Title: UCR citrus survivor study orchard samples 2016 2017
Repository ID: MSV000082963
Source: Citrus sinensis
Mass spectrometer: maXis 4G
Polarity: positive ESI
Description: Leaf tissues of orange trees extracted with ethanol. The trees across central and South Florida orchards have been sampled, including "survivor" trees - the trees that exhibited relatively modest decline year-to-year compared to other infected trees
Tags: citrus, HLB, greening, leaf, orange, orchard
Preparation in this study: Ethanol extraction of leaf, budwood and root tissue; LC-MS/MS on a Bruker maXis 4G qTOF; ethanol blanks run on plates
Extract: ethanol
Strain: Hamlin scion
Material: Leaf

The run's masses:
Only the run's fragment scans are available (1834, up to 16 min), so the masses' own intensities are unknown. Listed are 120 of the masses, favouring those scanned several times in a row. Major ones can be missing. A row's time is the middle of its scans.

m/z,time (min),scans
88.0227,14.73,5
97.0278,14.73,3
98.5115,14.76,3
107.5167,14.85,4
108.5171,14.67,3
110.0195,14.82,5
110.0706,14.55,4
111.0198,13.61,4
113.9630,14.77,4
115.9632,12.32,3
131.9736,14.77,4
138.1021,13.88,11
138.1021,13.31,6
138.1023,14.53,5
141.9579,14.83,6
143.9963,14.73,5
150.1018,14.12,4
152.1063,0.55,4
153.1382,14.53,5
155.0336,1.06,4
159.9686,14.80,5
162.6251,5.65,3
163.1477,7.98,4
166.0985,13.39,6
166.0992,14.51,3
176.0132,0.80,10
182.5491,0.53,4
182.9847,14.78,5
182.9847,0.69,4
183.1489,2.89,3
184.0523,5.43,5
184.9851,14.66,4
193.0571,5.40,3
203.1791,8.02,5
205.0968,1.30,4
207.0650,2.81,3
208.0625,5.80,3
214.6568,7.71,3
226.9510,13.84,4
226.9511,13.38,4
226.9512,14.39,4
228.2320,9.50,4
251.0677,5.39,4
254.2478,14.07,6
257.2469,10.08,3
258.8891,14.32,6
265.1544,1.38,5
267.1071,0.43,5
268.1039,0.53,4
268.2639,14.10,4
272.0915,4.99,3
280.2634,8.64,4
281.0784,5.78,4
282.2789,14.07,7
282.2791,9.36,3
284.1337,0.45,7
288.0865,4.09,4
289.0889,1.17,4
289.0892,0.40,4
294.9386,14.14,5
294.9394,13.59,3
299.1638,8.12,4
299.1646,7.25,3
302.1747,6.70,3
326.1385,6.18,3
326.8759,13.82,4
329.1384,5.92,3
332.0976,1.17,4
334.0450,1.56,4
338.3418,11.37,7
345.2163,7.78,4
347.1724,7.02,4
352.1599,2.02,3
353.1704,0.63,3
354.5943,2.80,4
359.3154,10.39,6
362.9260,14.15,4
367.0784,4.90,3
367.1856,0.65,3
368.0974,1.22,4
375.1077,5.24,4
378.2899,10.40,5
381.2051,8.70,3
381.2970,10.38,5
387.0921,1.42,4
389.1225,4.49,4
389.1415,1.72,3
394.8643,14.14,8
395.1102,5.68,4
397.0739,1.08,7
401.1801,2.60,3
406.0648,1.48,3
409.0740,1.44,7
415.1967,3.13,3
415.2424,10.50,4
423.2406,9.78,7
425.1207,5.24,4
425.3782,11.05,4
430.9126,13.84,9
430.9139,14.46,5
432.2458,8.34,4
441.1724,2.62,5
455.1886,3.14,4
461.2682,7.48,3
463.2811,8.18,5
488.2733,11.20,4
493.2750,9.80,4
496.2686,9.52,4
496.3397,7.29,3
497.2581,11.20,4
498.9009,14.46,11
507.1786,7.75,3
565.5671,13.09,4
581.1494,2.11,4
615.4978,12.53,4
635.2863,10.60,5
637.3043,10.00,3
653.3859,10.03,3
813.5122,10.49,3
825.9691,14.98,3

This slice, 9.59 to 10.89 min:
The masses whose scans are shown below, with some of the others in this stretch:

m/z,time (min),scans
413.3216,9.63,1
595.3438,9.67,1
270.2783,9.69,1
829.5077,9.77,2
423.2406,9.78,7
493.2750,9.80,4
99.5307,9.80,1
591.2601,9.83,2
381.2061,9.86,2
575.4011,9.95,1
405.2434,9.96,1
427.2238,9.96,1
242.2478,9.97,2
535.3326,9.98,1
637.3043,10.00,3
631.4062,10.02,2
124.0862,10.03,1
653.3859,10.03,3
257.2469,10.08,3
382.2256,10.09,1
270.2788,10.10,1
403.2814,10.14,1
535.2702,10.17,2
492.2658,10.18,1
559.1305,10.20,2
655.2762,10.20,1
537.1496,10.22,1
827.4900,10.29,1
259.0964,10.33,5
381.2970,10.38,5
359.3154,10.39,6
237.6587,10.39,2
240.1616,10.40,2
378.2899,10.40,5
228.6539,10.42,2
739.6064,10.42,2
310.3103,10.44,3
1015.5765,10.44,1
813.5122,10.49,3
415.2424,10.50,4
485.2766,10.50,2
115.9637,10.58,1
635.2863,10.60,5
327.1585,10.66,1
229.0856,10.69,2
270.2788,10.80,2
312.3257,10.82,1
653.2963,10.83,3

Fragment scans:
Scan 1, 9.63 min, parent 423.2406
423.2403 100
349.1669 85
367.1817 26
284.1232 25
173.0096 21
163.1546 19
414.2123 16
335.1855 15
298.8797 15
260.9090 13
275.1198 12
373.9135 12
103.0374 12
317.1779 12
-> Small ions: 163.1546 C6H19N4O+. No formula scored well. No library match.

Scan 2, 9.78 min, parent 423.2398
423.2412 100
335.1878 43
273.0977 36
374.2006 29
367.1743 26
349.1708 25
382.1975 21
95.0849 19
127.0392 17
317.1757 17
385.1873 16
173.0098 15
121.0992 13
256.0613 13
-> Small ions: 127.0392 C6H7O3+, 95.0849 C7H11+. No formula scored well. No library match.

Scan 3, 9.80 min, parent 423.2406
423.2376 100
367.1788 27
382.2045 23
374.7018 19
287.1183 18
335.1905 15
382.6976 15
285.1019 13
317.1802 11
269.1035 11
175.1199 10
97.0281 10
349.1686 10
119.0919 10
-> Neutral losses: C4H8 to 367.1788. Small ions: 97.0281 C5H5O2+. No formula scored well. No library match.

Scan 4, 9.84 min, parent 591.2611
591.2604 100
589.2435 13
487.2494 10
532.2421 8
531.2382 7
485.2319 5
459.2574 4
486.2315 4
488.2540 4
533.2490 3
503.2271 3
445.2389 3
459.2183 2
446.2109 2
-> Neutral losses: C2H4O2 to 531.2382, C5H8O4 to 459.2183. No formula scored well. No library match.

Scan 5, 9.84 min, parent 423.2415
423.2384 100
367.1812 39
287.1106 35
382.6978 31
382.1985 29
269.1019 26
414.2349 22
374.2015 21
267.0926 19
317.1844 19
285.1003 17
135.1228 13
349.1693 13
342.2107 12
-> No formula scored well. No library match.

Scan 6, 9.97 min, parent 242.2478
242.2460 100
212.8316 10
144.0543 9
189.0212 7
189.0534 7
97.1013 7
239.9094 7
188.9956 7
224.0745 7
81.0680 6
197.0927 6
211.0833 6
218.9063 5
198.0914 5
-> Tentative composition C15H32NO+. A better scan would help confirm this.

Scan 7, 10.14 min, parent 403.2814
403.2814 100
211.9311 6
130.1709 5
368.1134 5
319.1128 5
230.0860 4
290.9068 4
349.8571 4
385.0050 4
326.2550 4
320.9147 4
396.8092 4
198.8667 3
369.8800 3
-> Tentative composition C23H40NaO4+. Another ion of the same compound would help confirm this.

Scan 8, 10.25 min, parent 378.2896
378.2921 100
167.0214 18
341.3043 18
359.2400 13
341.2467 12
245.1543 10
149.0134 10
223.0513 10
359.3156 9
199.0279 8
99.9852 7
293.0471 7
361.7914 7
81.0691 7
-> Small ions: 81.0691 C6H9+. No formula scored well. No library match.

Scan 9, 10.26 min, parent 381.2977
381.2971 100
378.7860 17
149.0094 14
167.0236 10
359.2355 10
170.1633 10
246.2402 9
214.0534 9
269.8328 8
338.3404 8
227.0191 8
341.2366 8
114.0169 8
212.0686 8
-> Tentative composition C23H41O4+. A better scan would help confirm this.

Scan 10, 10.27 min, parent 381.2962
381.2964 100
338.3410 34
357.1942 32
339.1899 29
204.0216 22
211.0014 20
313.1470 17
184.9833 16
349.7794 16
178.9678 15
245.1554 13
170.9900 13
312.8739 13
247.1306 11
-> Ion formula C21H42NaO4+; adduct and structure open. Another ion of the same compound would help confirm this. Some main peaks are unassigned, so the spectrum may be mixed.

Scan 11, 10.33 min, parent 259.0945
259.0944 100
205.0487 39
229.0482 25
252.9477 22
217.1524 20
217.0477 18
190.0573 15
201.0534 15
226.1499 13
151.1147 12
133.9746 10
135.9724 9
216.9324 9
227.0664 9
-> Neutral losses: C3H6 to 217.0477. No formula scored well. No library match.

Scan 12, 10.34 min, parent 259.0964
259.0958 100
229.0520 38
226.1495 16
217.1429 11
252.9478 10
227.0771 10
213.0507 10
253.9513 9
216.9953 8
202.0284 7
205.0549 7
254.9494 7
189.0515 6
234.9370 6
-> Tentative composition C15H15O4+.

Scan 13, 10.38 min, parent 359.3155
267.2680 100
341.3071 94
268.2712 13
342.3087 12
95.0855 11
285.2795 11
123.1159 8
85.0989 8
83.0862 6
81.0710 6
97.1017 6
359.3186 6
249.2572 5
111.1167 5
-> Likely formula C21H42O4 ([M+H]+, ion C21H43O4+). A better scan would help confirm this.
Annotated peaks:
  83.0862 C6H11+
  95.0855 C7H11+
  97.1017 C7H13+
  111.1167 C8H15+
  123.1159 C9H15+
  249.2572 C18H33+
  267.2680 C18H35O+ (C3H8O3 lost)
  285.2795 C18H37O2+ (C3H6O2 lost)
  359.3186 C21H43O4+ (precursor)

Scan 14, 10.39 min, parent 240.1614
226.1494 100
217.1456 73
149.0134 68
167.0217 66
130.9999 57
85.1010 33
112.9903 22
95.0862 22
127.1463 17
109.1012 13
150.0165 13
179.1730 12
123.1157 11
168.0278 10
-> Small ions: 109.1012 C8H13+. No formula scored well. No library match.

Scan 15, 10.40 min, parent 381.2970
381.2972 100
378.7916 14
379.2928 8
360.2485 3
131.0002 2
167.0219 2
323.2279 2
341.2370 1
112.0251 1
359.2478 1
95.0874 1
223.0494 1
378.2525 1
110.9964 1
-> Appears at about the same time as scan 13, and the two masses fit one molecule, C21H42O4, as [M+H]+ there and [M+Na]+ here. So this ion is probably C21H42NaO4+.

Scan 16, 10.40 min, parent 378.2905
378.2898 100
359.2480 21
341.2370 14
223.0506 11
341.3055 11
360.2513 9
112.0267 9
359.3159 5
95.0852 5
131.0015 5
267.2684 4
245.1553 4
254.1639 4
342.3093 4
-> Small ions: 95.0852 C7H11+. No formula scored well. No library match.

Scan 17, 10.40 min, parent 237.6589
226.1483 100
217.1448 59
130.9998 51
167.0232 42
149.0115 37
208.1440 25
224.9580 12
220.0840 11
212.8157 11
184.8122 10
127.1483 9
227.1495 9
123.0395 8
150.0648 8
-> No formula scored well. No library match.

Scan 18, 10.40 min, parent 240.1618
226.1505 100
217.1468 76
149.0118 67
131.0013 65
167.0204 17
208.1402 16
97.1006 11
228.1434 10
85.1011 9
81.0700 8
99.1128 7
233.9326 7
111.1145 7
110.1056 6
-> No formula scored well. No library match.

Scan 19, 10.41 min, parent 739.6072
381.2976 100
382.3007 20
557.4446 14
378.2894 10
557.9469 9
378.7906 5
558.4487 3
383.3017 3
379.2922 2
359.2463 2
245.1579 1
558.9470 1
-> Elutes with scan 13, and the two masses fit one molecule, C21H42O4, as [M+H]+ there and [2M+Na]+ here. So this ion is probably C42H84NaO8+.

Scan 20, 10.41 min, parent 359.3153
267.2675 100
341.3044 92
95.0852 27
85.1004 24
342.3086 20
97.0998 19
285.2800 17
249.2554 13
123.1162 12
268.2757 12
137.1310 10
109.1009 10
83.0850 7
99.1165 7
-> Level 3: C21H42O4 | [M+H]+ | MG 18:0 or isomer.
Annotated peaks:
  83.0850 C6H11+
  85.1004 C6H13+
  95.0852 C7H11+
  99.1165 C7H15+
  109.1009 C8H13+
  123.1162 C9H15+
  267.2675 C18H35O+ (C3H8O3 lost)
  341.3044 C21H41O3+ (H2O lost)

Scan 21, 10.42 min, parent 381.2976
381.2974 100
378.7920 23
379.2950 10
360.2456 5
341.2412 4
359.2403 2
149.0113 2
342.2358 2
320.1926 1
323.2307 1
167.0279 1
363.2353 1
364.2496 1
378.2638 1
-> Appears at about the same time as scan 20, and together they fit one molecule, C21H42O4, as [M+H]+ there and [M+Na]+ here. That would make the ion C21H42NaO4+.

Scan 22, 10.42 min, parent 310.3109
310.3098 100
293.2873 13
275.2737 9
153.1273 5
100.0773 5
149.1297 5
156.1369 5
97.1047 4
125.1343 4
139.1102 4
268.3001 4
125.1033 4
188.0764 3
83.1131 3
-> Tentative composition C20H40NO+.

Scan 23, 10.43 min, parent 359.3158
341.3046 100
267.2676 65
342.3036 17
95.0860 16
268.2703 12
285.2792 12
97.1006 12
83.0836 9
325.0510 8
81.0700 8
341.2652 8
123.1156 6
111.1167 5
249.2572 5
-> Ion formula C21H43O4+; adduct and structure open.
Annotated peaks:
  81.0700 C6H9+
  95.0860 C7H11+
  97.1006 C7H13+
  111.1167 C8H15+
  123.1156 C9H15+
  249.2572 C18H33+
  267.2676 C18H35O+ (C3H8O3 lost)
  285.2792 C18H37O2+ (C3H6O2 lost)
  341.3046 C21H41O3+ (H2O lost)

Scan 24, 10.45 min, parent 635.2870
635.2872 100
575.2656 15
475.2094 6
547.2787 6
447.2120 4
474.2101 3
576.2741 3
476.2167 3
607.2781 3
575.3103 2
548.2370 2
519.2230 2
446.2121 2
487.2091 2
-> Likely formula C37H38N4O6 ([M+H]+, ion C37H39N4O6+). Likely class: Tetrapyrroles and derivatives. A better scan would help confirm this.
Annotated peaks:
  446.2121 C31H28NO2+
  447.2120 C26H29N3O4+•
  474.2101 C35H26N2+•
  476.2167 C27H30N3O5+
  519.2230 C28H31N4O6+
  575.2656 C35H35N4O4+ (C2H4O2 lost)
  635.2872 C37H39N4O6+ (precursor)

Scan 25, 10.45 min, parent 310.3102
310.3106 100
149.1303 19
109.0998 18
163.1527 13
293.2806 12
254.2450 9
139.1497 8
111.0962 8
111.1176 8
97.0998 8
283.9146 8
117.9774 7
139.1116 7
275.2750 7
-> Tentative composition C20H40NO+.

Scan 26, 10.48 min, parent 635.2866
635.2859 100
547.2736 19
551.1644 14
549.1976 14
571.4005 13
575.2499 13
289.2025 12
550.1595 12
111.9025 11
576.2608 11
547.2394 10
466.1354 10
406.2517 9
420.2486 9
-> Ion formula C37H39N4O6+; adduct and structure open. A better scan would help confirm this.

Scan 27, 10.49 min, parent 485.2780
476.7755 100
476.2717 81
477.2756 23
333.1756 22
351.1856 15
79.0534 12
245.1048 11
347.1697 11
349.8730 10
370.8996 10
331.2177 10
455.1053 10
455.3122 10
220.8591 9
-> Small ions: 79.0534 C6H7+. No formula scored well. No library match.

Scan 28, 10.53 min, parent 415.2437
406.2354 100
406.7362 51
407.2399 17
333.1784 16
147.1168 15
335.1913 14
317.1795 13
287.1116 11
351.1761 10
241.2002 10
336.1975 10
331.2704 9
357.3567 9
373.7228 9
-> Small ions: 147.1168 C11H15+. No formula scored well. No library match.

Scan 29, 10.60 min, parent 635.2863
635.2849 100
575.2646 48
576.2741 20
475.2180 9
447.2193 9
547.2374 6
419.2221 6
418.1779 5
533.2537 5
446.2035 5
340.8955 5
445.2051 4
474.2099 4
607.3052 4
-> Likely formula C37H38N4O6 ([M+H]+, ion C37H39N4O6+). A better scan would help confirm this.
Annotated peaks:
  418.1779 C29H24NO2+
  445.2051 C22H29N4O6+
  446.2035 C35H26+•
  447.2193 C31H29NO2+•
  533.2537 C33H33N4O3+
  575.2646 C35H35N4O4+ (C2H4O2 lost)
  635.2849 C37H39N4O6+ (precursor)

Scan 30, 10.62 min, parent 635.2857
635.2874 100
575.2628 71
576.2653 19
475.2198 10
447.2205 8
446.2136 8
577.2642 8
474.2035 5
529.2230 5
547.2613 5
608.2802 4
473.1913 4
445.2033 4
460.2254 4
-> Likely formula C37H38N4O6 ([M+H]+, ion C37H39N4O6+). Likely class: Tetrapyrroles and derivatives. A better scan would help confirm this.
Annotated peaks:
  446.2136 C22H30N4O6+•
  447.2205 C22H31N4O6+
  460.2254 C32H30NO2+
  475.2198 C28H31N2O5+
  529.2230 C33H29N4O3+
  575.2628 C35H35N4O4+ (C2H4O2 lost)
  635.2874 C37H39N4O6+ (precursor)

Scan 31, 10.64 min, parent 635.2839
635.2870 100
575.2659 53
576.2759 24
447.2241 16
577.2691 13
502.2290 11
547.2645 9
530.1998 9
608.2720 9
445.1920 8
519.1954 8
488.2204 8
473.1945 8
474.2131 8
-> Likely formula C37H38N4O6 ([M+H]+, ion C37H39N4O6+). A better scan would help confirm this.
Annotated peaks:
  447.2241 C22H31N4O6+
  474.2131 C28H30N2O5+•
  488.2204 C33H30NO3+
  519.1954 C35H25N3O2+•
  575.2659 C35H35N4O4+ (C2H4O2 lost)
  608.2720 C36H38N3O6+ (HCN lost)
  635.2870 C37H39N4O6+ (precursor)

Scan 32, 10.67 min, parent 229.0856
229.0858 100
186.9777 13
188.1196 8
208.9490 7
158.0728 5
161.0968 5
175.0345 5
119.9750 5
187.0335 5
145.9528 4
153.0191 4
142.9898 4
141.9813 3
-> Ion formula C14H13O3+; adduct and structure open. A better scan would help confirm this.

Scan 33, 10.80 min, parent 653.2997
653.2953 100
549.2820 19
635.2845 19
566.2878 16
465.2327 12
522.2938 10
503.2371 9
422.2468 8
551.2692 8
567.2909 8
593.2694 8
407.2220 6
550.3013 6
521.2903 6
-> Tentative composition C37H41N4O7+. A better scan would help confirm this.

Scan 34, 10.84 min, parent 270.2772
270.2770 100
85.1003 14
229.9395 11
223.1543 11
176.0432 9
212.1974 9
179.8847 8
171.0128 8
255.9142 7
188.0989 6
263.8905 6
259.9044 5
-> Ion formula C17H36NO+; adduct and structure open. A better scan would help confirm this.

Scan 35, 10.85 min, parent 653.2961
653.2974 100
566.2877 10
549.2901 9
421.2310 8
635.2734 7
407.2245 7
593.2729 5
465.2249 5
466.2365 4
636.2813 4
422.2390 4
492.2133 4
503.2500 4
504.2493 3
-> Tentative composition C37H41N4O7+. Likely class: Tetrapyrroles and derivatives.
Annotated peaks:
  407.2245 C29H29NO+•
  421.2310 C22H33N2O6+
  466.2365 C31H32NO3+
  566.2877 C36H40NO5+ (CHN3O2 lost)
  593.2729 C35H37N4O5+ (C2H4O2 lost)
  653.2974 C37H41N4O7+ (precursor)

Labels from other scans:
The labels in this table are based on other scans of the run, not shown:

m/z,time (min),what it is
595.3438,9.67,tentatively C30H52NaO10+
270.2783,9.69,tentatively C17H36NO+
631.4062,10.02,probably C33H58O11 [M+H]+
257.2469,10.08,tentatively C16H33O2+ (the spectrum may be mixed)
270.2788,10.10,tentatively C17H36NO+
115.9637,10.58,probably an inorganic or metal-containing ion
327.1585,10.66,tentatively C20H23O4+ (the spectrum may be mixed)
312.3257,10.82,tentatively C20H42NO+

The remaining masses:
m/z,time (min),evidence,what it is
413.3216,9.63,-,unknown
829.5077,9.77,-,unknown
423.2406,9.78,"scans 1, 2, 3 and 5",unknown
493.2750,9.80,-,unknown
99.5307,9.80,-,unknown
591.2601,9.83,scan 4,unknown
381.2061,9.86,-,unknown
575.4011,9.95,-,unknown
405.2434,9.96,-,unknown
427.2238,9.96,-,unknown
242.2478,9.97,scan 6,tentatively C15H32NO+
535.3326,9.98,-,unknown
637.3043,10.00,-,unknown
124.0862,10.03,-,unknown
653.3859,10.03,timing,probably [M+Na]+ of the molecule that gives 631.4062 (C33H58O11)
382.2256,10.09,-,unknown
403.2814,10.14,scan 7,tentatively C23H40NaO4+
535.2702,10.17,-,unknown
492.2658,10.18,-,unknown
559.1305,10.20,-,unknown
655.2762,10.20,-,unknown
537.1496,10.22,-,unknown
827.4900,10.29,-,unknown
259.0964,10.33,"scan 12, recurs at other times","tentatively C15H15O4+ (perhaps background, or a peak's tail)"
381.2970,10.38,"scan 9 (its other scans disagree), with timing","tentatively C23H41O4+, though it may just be [M+Na]+ of the molecule that gives 359.3154 (tentatively MG 18:0 or an isomer)"
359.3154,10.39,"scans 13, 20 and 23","tentatively MG 18:0 or an isomer, C21H42O4 [M+H]+"
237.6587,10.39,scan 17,unknown
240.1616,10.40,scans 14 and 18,unknown
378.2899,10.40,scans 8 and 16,unknown
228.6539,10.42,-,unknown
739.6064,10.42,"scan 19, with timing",probably [2M+Na]+ of the molecule that gives 359.3154 (tentatively MG 18:0 or an isomer)
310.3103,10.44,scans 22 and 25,tentatively C20H40NO+
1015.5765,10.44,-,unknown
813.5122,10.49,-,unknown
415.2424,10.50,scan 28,unknown
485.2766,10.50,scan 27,unknown
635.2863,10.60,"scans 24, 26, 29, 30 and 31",probably C37H38N4O6 [M+H]+
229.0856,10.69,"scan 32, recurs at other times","probably C14H13O3+ (perhaps background, or a peak's tail)"
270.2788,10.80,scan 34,probably C17H36NO+
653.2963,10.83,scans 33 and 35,tentatively C37H41N4O7+

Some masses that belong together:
- At 10.02 min, 2 masses probably come from one molecule, C33H58O11: 631.4062 [M+H]+ and 653.3859 [M+Na]+.
- At 10.39 min, 2 masses probably come from one molecule, tentatively MG 18:0 or an isomer (C21H42O4): 359.3154 [M+H]+ and 739.6064 [2M+Na]+.